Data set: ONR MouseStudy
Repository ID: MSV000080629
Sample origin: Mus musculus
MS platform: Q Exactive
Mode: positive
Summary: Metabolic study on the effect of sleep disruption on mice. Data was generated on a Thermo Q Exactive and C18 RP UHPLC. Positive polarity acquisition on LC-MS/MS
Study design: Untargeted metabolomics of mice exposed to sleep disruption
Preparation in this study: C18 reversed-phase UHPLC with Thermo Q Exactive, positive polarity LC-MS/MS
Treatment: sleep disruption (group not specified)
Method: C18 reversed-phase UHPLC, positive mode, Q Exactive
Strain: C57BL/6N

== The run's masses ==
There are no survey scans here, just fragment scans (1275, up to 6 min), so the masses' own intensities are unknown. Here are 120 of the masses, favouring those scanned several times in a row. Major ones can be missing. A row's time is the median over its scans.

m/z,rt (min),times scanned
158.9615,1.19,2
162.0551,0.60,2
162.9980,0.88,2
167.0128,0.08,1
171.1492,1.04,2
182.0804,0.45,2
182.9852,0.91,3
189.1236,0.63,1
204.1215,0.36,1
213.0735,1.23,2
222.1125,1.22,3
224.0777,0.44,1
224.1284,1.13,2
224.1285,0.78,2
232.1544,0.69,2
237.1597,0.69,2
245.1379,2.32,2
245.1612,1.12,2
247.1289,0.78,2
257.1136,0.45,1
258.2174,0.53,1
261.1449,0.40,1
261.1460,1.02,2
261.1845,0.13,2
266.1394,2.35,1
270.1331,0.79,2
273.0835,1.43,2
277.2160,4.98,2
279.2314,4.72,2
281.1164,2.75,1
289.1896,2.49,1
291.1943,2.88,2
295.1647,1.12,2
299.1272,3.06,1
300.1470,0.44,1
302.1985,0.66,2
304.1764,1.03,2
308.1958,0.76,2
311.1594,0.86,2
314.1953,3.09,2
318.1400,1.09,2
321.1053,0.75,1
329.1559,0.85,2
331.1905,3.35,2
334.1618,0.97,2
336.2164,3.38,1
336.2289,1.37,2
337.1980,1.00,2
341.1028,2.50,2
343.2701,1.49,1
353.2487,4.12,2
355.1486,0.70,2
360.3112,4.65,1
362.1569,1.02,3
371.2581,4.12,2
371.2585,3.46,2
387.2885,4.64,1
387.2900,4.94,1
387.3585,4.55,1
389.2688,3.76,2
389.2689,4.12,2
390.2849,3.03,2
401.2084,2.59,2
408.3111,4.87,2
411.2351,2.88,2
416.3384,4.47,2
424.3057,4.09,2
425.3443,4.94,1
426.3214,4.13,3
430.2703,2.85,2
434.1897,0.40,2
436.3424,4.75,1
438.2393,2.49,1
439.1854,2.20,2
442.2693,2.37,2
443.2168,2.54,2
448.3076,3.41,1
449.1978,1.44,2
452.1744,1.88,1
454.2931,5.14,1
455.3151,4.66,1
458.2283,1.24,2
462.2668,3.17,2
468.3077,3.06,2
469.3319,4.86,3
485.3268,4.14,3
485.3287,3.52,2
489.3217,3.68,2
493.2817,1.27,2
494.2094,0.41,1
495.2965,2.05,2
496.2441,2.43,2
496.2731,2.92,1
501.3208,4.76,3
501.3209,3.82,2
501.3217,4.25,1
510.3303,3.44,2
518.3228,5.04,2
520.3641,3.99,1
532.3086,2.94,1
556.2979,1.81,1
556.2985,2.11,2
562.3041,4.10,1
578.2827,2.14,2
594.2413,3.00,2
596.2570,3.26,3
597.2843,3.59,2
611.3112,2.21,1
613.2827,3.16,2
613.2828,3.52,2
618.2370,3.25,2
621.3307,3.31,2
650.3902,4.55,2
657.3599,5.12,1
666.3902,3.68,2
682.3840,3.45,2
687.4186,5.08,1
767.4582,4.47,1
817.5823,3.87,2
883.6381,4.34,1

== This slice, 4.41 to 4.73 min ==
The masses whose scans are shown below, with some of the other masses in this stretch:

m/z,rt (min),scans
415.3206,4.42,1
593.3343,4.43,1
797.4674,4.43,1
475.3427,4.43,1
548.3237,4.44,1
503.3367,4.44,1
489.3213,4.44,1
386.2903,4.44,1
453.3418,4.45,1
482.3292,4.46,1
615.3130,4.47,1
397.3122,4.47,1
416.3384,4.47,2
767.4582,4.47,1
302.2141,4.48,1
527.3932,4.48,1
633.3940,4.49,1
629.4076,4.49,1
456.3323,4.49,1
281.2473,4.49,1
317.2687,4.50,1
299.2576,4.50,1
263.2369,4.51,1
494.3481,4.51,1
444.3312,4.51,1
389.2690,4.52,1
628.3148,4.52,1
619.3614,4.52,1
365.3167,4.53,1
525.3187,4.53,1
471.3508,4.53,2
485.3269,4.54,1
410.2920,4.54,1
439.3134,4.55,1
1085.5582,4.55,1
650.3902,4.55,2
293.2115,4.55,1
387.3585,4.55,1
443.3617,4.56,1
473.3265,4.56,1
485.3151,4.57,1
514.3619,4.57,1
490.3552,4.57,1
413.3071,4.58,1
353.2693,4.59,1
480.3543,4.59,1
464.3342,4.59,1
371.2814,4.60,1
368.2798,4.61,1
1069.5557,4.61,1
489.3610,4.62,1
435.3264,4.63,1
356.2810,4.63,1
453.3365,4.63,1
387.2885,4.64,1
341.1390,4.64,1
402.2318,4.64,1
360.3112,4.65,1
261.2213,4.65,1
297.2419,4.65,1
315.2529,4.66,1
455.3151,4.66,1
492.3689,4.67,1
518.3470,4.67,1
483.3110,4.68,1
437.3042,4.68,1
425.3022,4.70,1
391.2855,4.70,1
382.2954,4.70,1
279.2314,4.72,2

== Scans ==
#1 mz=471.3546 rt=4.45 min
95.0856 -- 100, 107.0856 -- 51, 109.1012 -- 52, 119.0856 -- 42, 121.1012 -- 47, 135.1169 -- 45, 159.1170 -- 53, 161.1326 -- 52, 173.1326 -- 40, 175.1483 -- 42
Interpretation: By mass alone: 173.1326 C13H17+, 161.1326 C12H17+, 159.1170 C12H15+, 135.1169 C10H15+, 119.0856 C9H11+, 109.1012 C8H13+, 107.0856 C8H11+, 95.0856 C7H11+. Ranked ion formulas (unconfirmed): C24H47N4O5+ 0.39; C22H52N2O6P+ 0.08. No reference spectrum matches.

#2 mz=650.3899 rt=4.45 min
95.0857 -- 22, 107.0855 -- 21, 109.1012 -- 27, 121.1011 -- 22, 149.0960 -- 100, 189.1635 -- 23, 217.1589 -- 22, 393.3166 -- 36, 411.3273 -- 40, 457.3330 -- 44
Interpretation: Ion C35H56NO10+, likely [M+NH4]+ of C35H52O10; structure open.
Peak formulas, by exact mass: 95.0857 = C7H11+ | 107.0855 = C8H11+ | 109.1012 = C8H13+ | 149.0960 = C10H13O+ | 189.1635 = C14H21+ | 217.1589 = C15H21O+ | 393.3166 = C28H41O+ | 411.3273 = C28H43O2+ | 457.3330 = C29H45O4+ loss of C6H11NO6

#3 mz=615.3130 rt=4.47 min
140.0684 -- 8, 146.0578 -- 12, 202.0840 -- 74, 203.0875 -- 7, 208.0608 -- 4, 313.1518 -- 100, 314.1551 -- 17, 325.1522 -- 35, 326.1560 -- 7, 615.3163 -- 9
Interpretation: Likely Urobilinogen, CCC1=C(C)C(Cc2[nH]c(Cc3[nH]c(CC4NC(=O)C(C)=C4CC)c(C)c3CCC(=O)O)c(CCC(=O)O)c2C)NC1=O (C33H44N4O6, [M+Na]+).
Peak formulas, by exact mass: 140.0684 = C5H11NNaO2+ | 146.0578 = C7H9NNaO+ | 202.0840 = C10H13NNaO2+ | 208.0608 = C10H10NO4+ | 615.3163 = precursor
Chance of each structure for C33H44N4O6 [M+Na]+: Urobilinogen, CCC1=C(C)C(Cc2[nH]c(Cc3[nH]c(CC4NC(=O)C(C)=C4CC)c(C)c3CCC(=O)O)c(CCC(=O)O)c2C)NC1=O: 72% | CCC1=C(C)C(Cc2[nH]c(Cc3[nH]c(CC4NC(=O)C(CC)=C4C)c(C)c3CCC(=O)O)c(CCC(=O)O)c2C)NC1=O: 8% | other: 20%

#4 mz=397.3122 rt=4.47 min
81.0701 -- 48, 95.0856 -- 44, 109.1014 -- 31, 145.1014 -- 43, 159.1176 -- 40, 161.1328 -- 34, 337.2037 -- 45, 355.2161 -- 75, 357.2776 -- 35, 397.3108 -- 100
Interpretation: By mass alone: 161.1328 C12H17+, 159.1176 C12H15+, 145.1014 C11H13+, 109.1014 C8H13+, 95.0856 C7H11+, 81.0701 C6H9+. No confident formula. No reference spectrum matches.

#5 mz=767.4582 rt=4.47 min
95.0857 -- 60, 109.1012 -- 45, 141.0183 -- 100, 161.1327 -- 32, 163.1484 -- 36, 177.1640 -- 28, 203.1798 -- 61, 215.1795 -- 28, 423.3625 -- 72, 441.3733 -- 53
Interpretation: Likely Soyasaponin IV, CC1(C)CC(O)C2(C)CCC3(C)C(=CCC4C5(C)CCC(OC6OC(C(=O)O)C(O)C(O)C6OC6OCC(O)C(O)C6O)C(C)(CO)C5CCC43C)C2C1 or a close isomer (C41H66O13, [M+H]+). Class: Prenol lipids.
Peak formulas, by exact mass: 95.0857 = C7H11+ | 109.1012 = C8H13+ | 141.0183 = C6H5O4+ | 161.1327 = C12H17+ | 163.1484 = C12H19+ | 177.1640 = C13H21+ | 203.1798 = C15H23+ | 215.1795 = C16H23+ | 423.3625 = C30H47O+ | 441.3733 = C30H49O2+
Chance of each structure for C41H66O13 [M+H]+: Soyasaponin IV, CC1(C)CC(O)C2(C)CCC3(C)C(=CCC4C5(C)CCC(OC6OC(C(=O)O)C(O)C(O)C6OC6OCC(O)C(O)C6O)C(C)(CO)C5CCC43C)C2C1: 18% | other: 82%

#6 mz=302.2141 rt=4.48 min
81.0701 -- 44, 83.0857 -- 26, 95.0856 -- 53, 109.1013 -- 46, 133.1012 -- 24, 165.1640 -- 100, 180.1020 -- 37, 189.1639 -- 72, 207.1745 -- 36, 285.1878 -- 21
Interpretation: Tentative composition C16H32NO2S+.
Peak formulas, by exact mass: 81.0701 = C6H9+ | 83.0857 = C6H11+ | 95.0856 = C7H11+ | 109.1013 = C8H13+ loss of C8H19NO2S | 165.1640 = C12H21+ loss of C4H11NO2S | 189.1639 = C14H21+ | 207.1745 = C14H23O+ | 285.1878 = C16H29O2S+ loss of NH3

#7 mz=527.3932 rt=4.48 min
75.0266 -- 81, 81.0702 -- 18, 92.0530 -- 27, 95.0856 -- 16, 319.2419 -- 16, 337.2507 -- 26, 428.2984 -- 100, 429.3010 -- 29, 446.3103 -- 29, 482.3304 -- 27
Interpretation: By mass alone: 95.0856 C7H11+, 81.0702 C6H9+. No confident formula. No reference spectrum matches.

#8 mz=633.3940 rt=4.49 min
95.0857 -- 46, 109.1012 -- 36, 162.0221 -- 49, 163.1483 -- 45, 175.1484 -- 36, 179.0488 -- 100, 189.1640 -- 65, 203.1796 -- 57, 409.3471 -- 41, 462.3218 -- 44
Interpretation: Ion C35H57N2O6S+, likely [M+H]+ of C35H56N2O6S; structure open.
Peak formulas, by exact mass: 95.0857 = C7H11+ | 109.1012 = C8H13+ | 162.0221 = C5H8NO3S+ | 163.1483 = C12H19+ | 175.1484 = C13H19+ | 189.1640 = C14H21+ | 203.1796 = C15H23+ | 409.3471 = C29H45O+ | 462.3218 = C27H44NO5+ loss of C8H13NOS

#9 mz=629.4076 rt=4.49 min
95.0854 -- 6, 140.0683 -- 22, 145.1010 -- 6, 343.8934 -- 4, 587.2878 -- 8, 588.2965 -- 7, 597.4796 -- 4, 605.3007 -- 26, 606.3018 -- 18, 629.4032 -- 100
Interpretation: By mass alone: 145.1010 C11H13+, 95.0854 C7H11+. No confident formula. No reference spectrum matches.

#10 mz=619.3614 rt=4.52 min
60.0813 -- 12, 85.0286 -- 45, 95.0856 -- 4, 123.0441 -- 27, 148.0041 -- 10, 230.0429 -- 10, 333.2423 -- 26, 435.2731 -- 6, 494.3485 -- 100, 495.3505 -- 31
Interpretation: Tentative composition C36H52NaO7+. This ion alone may not settle the call.

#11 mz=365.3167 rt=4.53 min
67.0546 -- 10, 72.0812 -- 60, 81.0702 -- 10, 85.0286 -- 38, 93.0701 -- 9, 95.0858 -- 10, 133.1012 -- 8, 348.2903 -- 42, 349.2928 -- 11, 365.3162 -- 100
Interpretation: A weak lead: FA 18:3;O amide of putrescine, C22H40N2O2, [M+H]+.
Peak formulas, by exact mass: 67.0546 = C5H7+ | 72.0812 = C4H10N+ | 81.0702 = C6H9+ | 85.0286 = C4H5O2+ | 93.0701 = C7H9+ | 95.0858 = C7H11+ | 348.2903 = C22H38NO2+ loss of NH3 | 365.3162 = precursor

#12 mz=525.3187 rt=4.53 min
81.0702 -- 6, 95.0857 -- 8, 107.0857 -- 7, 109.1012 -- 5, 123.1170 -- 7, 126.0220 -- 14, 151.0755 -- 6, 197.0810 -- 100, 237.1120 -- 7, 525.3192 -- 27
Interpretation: Tentative composition C30H46NaO6+.
Peak formulas, by exact mass: 81.0702 = C6H9+ | 95.0857 = C7H11+ | 107.0857 = C8H11+ | 109.1012 = C8H13+ | 123.1170 = C9H15+ | 151.0755 = C9H11O2+ | 197.0810 = C10H13O4+ | 237.1120 = C13H17O4+ | 525.3192 = precursor

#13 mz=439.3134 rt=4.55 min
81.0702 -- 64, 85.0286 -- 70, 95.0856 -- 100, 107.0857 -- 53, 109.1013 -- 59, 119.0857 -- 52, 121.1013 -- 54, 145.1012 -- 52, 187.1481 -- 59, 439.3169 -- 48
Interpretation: By mass alone: 145.1012 C11H13+, 119.0857 C9H11+, 109.1013 C8H13+, 107.0857 C8H11+, 95.0856 C7H11+, 85.0286 C4H5O2+, 81.0702 C6H9+. No confident formula. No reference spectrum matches.

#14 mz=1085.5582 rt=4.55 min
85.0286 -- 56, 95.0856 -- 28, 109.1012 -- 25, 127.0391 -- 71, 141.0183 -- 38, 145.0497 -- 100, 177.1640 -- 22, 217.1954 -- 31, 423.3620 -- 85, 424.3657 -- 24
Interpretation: Ion C54H85O22+, likely [M+H]+ of C54H84O22; structure open.
Peak formulas, by exact mass: 85.0286 = C4H5O2+ | 95.0856 = C7H11+ | 109.1012 = C8H13+ | 127.0391 = C6H7O3+ | 141.0183 = C6H5O4+ | 145.0497 = C6H9O4+ | 177.1640 = C13H21+ | 217.1954 = C16H25+ | 423.3620 = C30H47O+
Chance of each structure for C54H84O22 [M+H]+: CC1=C(O)C(=O)CC(OC2CC(C)(C)CC3C4=CCC5C6(C)CCC(OC7OC(C(=O)O)C(O)C(O)C7OC7OC(CO)C(O)C(O)C7OC7OC(CO)C(O)C(O)C7O)C(C)(CO)C6CCC5(C)C4(C)CCC23C)O1: 23% | CC1=C(O)C(=O)CC(OC23CCC(C)(C)CC2C2=CCC4C5(C)CCC(OC6OC(C(=O)O)C(O)C(O)C6OC6OC(CO)C(O)C(O)C6OC6OC(CO)C(O)C(O)C6O)C(C)(CO)C5CCC4(C)C2(C)CC3C)O1: 3% | other: 74%

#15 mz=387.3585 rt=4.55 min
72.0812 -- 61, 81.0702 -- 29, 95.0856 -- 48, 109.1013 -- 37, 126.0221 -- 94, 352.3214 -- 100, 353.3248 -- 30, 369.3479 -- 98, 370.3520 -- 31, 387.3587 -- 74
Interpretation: Ion C22H47N2O3+, likely [M+H]+ of C22H46N2O3; structure open.
Peak formulas, by exact mass: 72.0812 = C4H10N+ | 81.0702 = C6H9+ | 95.0856 = C7H11+ | 109.1013 = C8H13+ | 352.3214 = C22H42NO2+ loss of H2O + NH3 | 369.3479 = C22H45N2O2+ loss of H2O | 387.3587 = precursor

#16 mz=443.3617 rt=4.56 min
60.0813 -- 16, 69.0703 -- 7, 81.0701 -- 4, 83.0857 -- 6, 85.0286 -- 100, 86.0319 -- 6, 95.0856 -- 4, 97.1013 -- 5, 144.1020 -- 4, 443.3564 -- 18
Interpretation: By mass alone: 97.1013 C7H13+, 85.0286 C4H5O2+, 83.0857 C6H11+, 69.0703 C5H9+, 60.0813 C3H10N+. Ranked ion formulas (unconfirmed): C28H47N2O2+ 0.29. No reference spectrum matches.

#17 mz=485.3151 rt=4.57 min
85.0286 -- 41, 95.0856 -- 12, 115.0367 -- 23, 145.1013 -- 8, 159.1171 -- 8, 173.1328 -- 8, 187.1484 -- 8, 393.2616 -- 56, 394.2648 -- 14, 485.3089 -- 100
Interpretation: By mass alone: 173.1328 C13H17+, 159.1171 C12H15+, 145.1013 C11H13+, 95.0856 C7H11+, 85.0286 C4H5O2+. No confident formula. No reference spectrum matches.

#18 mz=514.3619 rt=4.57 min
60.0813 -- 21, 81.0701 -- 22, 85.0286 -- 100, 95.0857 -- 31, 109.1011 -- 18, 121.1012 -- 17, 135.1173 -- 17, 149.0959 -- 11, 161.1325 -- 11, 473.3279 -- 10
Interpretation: By mass alone: 161.1325 C12H17+, 135.1173 C10H15+, 109.1011 C8H13+, 95.0857 C7H11+, 85.0286 C4H5O2+, 81.0701 C6H9+, 60.0813 C3H10N+. No confident formula. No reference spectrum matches.

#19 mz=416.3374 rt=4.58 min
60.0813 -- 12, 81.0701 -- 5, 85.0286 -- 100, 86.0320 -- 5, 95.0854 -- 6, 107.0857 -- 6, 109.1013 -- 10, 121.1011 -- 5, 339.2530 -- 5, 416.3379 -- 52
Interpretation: Level 3: CAR 16:0;O | C23H45NO5 | [M+H]+.
Peak formulas, by exact mass: 60.0813 = C3H10N+ | 81.0701 = C6H9+ | 85.0286 = C4H5O2+ | 95.0854 = C7H11+ | 107.0857 = C8H11+ | 109.1013 = C8H13+ | 339.2530 = C20H35O4+ | 416.3379 = precursor

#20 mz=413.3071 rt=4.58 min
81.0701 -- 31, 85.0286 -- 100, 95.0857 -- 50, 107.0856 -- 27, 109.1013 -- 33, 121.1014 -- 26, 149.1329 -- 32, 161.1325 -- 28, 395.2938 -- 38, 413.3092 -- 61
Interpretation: By mass alone: 161.1325 C12H17+, 149.1329 C11H17+, 109.1013 C8H13+, 107.0856 C8H11+, 95.0857 C7H11+, 85.0286 C4H5O2+, 81.0701 C6H9+. No confident formula. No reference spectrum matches.

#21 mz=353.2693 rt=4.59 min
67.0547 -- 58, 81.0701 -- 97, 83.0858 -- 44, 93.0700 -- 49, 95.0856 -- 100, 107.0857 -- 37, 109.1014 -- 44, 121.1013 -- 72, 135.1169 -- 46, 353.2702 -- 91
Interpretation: The ion is C21H37O4+.
Peak formulas, by exact mass: 67.0547 = C5H7+ | 81.0701 = C6H9+ | 83.0858 = C6H11+ | 93.0700 = C7H9+ | 95.0856 = C7H11+ | 107.0857 = C8H11+ | 109.1014 = C8H13+ | 135.1169 = C10H15+ | 353.2702 = precursor

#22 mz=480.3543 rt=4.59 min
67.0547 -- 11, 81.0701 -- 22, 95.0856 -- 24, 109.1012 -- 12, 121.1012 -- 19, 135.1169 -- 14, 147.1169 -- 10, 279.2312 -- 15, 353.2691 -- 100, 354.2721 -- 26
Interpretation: By mass alone: 147.1169 C11H15+, 135.1169 C10H15+, 109.1012 C8H13+, 95.0856 C7H11+, 81.0701 C6H9+, 67.0547 C5H7+. No confident formula. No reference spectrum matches.

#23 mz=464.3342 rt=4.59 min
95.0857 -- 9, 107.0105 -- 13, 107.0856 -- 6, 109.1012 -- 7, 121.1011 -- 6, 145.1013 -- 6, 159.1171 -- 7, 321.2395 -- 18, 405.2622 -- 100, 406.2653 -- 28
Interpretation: Ion C25H47NNaO5+, likely [M+Na]+ of C25H47NO5; structure open.
Peak formulas, by exact mass: 95.0857 = C7H11+ | 107.0105 = C4H4NaO2+ | 107.0856 = C8H11+ | 109.1012 = C8H13+ | 145.1013 = C11H13+ | 159.1171 = C12H15+ | 321.2395 = C18H34NaO3+ loss of C7H13NO2 | 405.2622 = C22H38NaO5+ loss of C3H9N

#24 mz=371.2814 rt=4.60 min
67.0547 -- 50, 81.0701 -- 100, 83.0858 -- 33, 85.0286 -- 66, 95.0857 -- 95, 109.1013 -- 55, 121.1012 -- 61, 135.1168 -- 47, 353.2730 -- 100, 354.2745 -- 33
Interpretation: The ion is C21H39O5+.
Peak formulas, by exact mass: 67.0547 = C5H7+ | 81.0701 = C6H9+ | 83.0858 = C6H11+ | 85.0286 = C4H5O2+ | 95.0857 = C7H11+ | 109.1013 = C8H13+ | 135.1168 = C10H15+

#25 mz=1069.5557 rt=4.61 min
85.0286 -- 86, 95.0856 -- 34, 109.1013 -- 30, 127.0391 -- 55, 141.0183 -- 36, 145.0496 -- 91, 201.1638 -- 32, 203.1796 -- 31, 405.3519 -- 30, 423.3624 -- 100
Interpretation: Likely Soyasaponin bg, CC1=C(O)C(=O)CC(OC2CC(C)(C)CC3C4=CCC5C6(C)CCC(OC7OC(C(=O)O)C(O)C(O)C7OC7OC(CO)C(O)C(O)C7OC7OC(C)C(O)C(O)C7O)C(C)(CO)C6CCC5(C)C4(C)CCC23C)O1 or a close isomer (C54H84O21, [M+H]+).
Peak formulas, by exact mass: 85.0286 = C4H5O2+ | 95.0856 = C7H11+ | 109.1013 = C8H13+ | 127.0391 = C6H7O3+ | 141.0183 = C6H5O4+ | 145.0496 = C6H9O4+ | 201.1638 = C15H21+ | 203.1796 = C15H23+ | 405.3519 = C30H45+ | 423.3624 = C30H47O+
Chance of each structure: Soyasaponin bg, CC1=C(O)C(=O)CC(OC2CC(C)(C)CC3C4=CCC5C6(C)CCC(OC7OC(C(=O)O)C(O)C(O)C7OC7OC(CO)C(O)C(O)C7OC7OC(C)C(O)C(O)C7O)C(C)(CO)C6CCC5(C)C4(C)CCC23C)O1 as [M+H]+: 21% | Primulic acid, CC1OC(OC2C(OC3CCC4(C)C(CCC5(C)C4CC=C4C6CC(C)(C)CCC6(CO)C(O)CC45C)C3(C)C)OC(C(=O)O)C(OC3OC(COC4OC(CO)C(O)C(O)C4O)C(O)C(O)C3O)C2O)C(O)C(O)C1O as [M+H-2H2O]+: 3% | other: 76%

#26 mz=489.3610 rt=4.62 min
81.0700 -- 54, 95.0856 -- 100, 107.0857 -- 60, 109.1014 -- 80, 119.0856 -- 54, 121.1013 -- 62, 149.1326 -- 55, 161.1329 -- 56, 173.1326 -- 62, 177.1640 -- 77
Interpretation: Ion C30H49O5+, likely [M+H]+ of C30H48O5; structure open. A better scan would help confirm this.
Peak formulas, by exact mass: 81.0700 = C6H9+ | 95.0856 = C7H11+ | 107.0857 = C8H11+ | 109.1014 = C8H13+ | 119.0856 = C9H11+ | 149.1326 = C11H17+ | 161.1329 = C12H17+ | 173.1326 = C13H17+ | 177.1640 = C13H21+

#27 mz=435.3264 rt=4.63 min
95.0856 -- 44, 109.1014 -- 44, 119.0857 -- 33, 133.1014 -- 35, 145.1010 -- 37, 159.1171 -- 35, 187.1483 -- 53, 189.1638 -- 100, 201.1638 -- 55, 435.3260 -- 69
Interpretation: The ion is C30H43O2+.
Peak formulas, by exact mass: 95.0856 = C7H11+ | 109.1014 = C8H13+ | 119.0857 = C9H11+ | 145.1010 = C11H13+ | 159.1171 = C12H15+ | 187.1483 = C14H19+ | 189.1638 = C14H21+ | 201.1638 = C15H21+ | 435.3260 = precursor

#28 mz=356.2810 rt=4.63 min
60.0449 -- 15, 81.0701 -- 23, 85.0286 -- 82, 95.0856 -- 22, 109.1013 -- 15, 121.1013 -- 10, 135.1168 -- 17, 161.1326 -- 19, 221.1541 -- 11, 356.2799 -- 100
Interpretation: Lipid: CAR 13:1 (C20H37NO4, [M+H]+). Double-bond position and branching are not determined.
Peak formulas, by exact mass: 60.0449 = C2H6NO+ | 81.0701 = C6H9+ | 85.0286 = C4H5O2+ | 95.0856 = C7H11+ | 109.1013 = C8H13+ | 135.1168 = C10H15+ | 161.1326 = C12H17+ | 356.2799 = precursor

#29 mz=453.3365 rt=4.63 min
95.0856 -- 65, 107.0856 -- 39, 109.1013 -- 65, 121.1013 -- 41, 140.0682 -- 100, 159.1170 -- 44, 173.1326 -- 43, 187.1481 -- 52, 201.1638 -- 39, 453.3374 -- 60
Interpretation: Elutes with scan 26, and together they fit one molecule, C30H48O5, as [M+H]+ there and [M+H-2H2O]+ here. So this ion is probably C30H45O3+.
Peak formulas, by exact mass: 95.0856 = C7H11+ | 107.0856 = C8H11+ | 109.1013 = C8H13+ | 159.1170 = C12H15+ | 173.1326 = C13H17+ | 187.1481 = C14H19+ | 201.1638 = C15H21+ | 453.3374 = precursor

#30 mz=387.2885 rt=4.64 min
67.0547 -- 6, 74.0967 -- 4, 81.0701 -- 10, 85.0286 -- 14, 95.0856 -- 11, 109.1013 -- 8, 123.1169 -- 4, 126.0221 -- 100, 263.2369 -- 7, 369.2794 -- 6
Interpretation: The ion is C25H39O3+. Some main peaks are unassigned, so the spectrum may be mixed.

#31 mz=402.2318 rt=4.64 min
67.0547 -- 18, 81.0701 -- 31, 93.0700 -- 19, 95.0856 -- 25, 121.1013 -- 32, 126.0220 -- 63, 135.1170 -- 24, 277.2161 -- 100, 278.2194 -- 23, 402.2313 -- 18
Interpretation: A weak lead: FA 18:3;O amide of taurine, C20H35NO5S, [M+H]+.
Peak formulas, by exact mass: 67.0547 = C5H7+ | 81.0701 = C6H9+ | 93.0700 = C7H9+ | 95.0856 = C7H11+ | 126.0220 = C2H8NO3S+ | 135.1170 = C10H15+ | 277.2161 = C18H29O2+ loss of C2H7NO3S | 402.2313 = precursor

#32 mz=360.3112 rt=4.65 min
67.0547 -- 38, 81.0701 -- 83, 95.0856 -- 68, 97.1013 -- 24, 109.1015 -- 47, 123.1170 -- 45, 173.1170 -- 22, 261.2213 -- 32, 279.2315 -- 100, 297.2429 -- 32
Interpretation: Ion C20H42NO4+, likely [M+NH4]+ of C20H38O4; structure open.
Peak formulas, by exact mass: 67.0547 = C5H7+ | 81.0701 = C6H9+ | 95.0856 = C7H11+ | 97.1013 = C7H13+ | 109.1015 = C8H13+ | 123.1170 = C9H15+ | 173.1170 = C9H17O3+ loss of C11H25NO | 261.2213 = C18H29O+ | 279.2315 = C18H31O2+ | 297.2429 = C18H33O3+

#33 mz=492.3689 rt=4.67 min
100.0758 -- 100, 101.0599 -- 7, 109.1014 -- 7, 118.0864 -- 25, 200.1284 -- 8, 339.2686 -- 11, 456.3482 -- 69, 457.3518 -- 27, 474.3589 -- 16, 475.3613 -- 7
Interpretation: Likely Val-DCA, CC(C)C(NC(=O)CCC(C)C1CCC2C3CCC4CC(O)CCC4(C)C3CC(O)C12C)C(=O)O or a close isomer (C29H49NO5, [M+H]+).
Peak formulas, by exact mass: 100.0758 = C5H10NO+ | 101.0599 = C5H9O2+ | 109.1014 = C8H13+ | 118.0864 = C5H12NO2+ | 200.1284 = C10H18NO3+ | 456.3482 = C29H46NO3+ loss of 2 H2O | 474.3589 = C29H48NO4+ loss of H2O

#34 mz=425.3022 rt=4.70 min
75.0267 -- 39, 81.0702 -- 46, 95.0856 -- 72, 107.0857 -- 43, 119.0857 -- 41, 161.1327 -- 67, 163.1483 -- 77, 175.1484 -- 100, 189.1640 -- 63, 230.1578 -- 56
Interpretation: Ion C28H41O3+, likely [M+H]+ of C28H40O3; structure open. A better scan would help confirm this.
Peak formulas, by exact mass: 81.0702 = C6H9+ | 95.0856 = C7H11+ | 107.0857 = C8H11+ | 119.0857 = C9H11+ | 161.1327 = C12H17+ | 163.1483 = C12H19+ | 175.1484 = C13H19+ | 189.1640 = C14H21+

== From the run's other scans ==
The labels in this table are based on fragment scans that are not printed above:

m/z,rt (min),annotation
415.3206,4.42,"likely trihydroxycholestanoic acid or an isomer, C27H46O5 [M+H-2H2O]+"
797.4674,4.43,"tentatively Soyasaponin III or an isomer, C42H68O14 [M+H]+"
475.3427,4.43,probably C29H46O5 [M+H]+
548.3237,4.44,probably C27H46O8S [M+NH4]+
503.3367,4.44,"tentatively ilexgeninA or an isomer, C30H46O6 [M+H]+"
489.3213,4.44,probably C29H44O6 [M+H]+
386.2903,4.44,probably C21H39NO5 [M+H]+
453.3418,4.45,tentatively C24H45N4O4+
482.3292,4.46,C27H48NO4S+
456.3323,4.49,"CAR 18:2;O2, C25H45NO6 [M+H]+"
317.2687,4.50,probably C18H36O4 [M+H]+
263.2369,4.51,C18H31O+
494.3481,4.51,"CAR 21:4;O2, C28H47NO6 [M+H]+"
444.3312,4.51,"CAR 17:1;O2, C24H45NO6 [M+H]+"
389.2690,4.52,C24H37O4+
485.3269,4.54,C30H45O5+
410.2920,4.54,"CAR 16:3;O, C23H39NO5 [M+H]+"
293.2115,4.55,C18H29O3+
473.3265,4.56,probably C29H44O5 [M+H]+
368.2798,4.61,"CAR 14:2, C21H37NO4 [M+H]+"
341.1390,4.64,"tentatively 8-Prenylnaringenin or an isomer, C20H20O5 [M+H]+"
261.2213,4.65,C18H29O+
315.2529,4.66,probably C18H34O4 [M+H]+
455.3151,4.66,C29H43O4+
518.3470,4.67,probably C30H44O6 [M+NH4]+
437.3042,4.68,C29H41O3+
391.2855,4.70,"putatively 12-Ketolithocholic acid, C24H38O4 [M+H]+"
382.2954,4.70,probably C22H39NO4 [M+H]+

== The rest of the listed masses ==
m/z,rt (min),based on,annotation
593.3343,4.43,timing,probably [M+H]+ of the molecule that gives 615.3130 (likely Urobilinogen)
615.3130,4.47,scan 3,"likely Urobilinogen, C33H44N4O6 [M+Na]+"
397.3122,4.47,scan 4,unlabelled
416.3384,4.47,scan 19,"CAR 16:0;O, C23H45NO5 [M+H]+"
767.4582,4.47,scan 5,"likely Soyasaponin IV or an isomer, C41H66O13 [M+H]+"
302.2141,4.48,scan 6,tentatively C16H32NO2S+
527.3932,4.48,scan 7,unlabelled
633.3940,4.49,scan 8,probably C35H56N2O6S [M+H]+
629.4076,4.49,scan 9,unlabelled
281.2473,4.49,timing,probably [M+H-2H2O]+ of the molecule that gives 317.2687 (C18H36O4)
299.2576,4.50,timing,probably [M+H-H2O]+ of the molecule that gives 317.2687 (C18H36O4)
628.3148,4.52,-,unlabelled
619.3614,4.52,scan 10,tentatively C36H52NaO7+
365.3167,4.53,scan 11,"tentatively FA 18:3;O amide of putrescine, C22H40N2O2 [M+H]+"
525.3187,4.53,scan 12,tentatively C30H46NaO6+
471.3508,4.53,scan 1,unlabelled
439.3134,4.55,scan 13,unlabelled
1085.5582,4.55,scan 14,probably C54H84O22 [M+H]+
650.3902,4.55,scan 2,probably C35H52O10 [M+NH4]+
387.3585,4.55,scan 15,probably C22H46N2O3 [M+H]+
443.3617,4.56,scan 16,unlabelled
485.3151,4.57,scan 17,unlabelled
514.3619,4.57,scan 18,unlabelled
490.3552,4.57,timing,probably [M+NH4]+ of the molecule that gives 473.3265 (C29H44O5)
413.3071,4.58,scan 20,unlabelled
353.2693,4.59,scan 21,C21H37O4+
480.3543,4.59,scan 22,unlabelled
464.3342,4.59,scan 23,probably C25H47NO5 [M+Na]+
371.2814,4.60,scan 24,C21H39O5+
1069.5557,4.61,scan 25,"likely Soyasaponin bg or an isomer, C54H84O21 [M+H]+"
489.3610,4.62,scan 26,probably C30H48O5 [M+H]+
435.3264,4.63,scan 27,C30H43O2+
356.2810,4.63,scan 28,"CAR 13:1, C20H37NO4 [M+H]+"
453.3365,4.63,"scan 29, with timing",probably [M+H-2H2O]+ of the molecule that gives 489.3610 (C30H48O5)
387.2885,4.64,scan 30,probably C25H39O3+ (the spectrum may be mixed)
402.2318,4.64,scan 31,"tentatively FA 18:3;O amide of taurine, C20H35NO5S [M+H]+"
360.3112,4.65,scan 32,probably C20H38O4 [M+NH4]+
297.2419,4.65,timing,probably [M+H-H2O]+ of the molecule that gives 315.2529 (C18H34O4)
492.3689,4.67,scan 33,"likely Val-DCA or an isomer, C29H49NO5 [M+H]+"
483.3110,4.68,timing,probably [M+H-H2O]+ of the molecule that gives 518.3470 (C30H44O6)
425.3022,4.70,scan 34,probably C28H40O3 [M+H]+
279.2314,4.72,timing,probably [M+H-2H2O]+ of the molecule that gives 315.2529 (C18H34O4)

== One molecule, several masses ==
- At 4.47 min, 2 masses probably come from one molecule, likely Urobilinogen (C33H44N4O6): 615.3130 [M+Na]+ and 593.3343 [M+H]+.
- At 4.50 min, 3 masses probably come from one molecule, C18H36O4: 317.2687 [M+H]+, 299.2576 [M+H-H2O]+ and 281.2473 [M+H-2H2O]+.
- At 4.56 min, 2 masses probably come from one molecule, C29H44O5: 473.3265 [M+H]+ and 490.3552 [M+NH4]+.
- At 4.62 min, 2 masses probably come from one molecule, C30H48O5: 489.3610 [M+H]+ and 453.3365 [M+H-2H2O]+.
- At 4.66 min, 3 masses probably come from one molecule, C18H34O4: 315.2529 [M+H]+, 297.2419 [M+H-H2O]+ and 279.2314 [M+H-2H2O]+.
- At 4.67 min, 2 masses probably come from one molecule, C30H44O6: 518.3470 [M+NH4]+ and 483.3110 [M+H-H2O]+.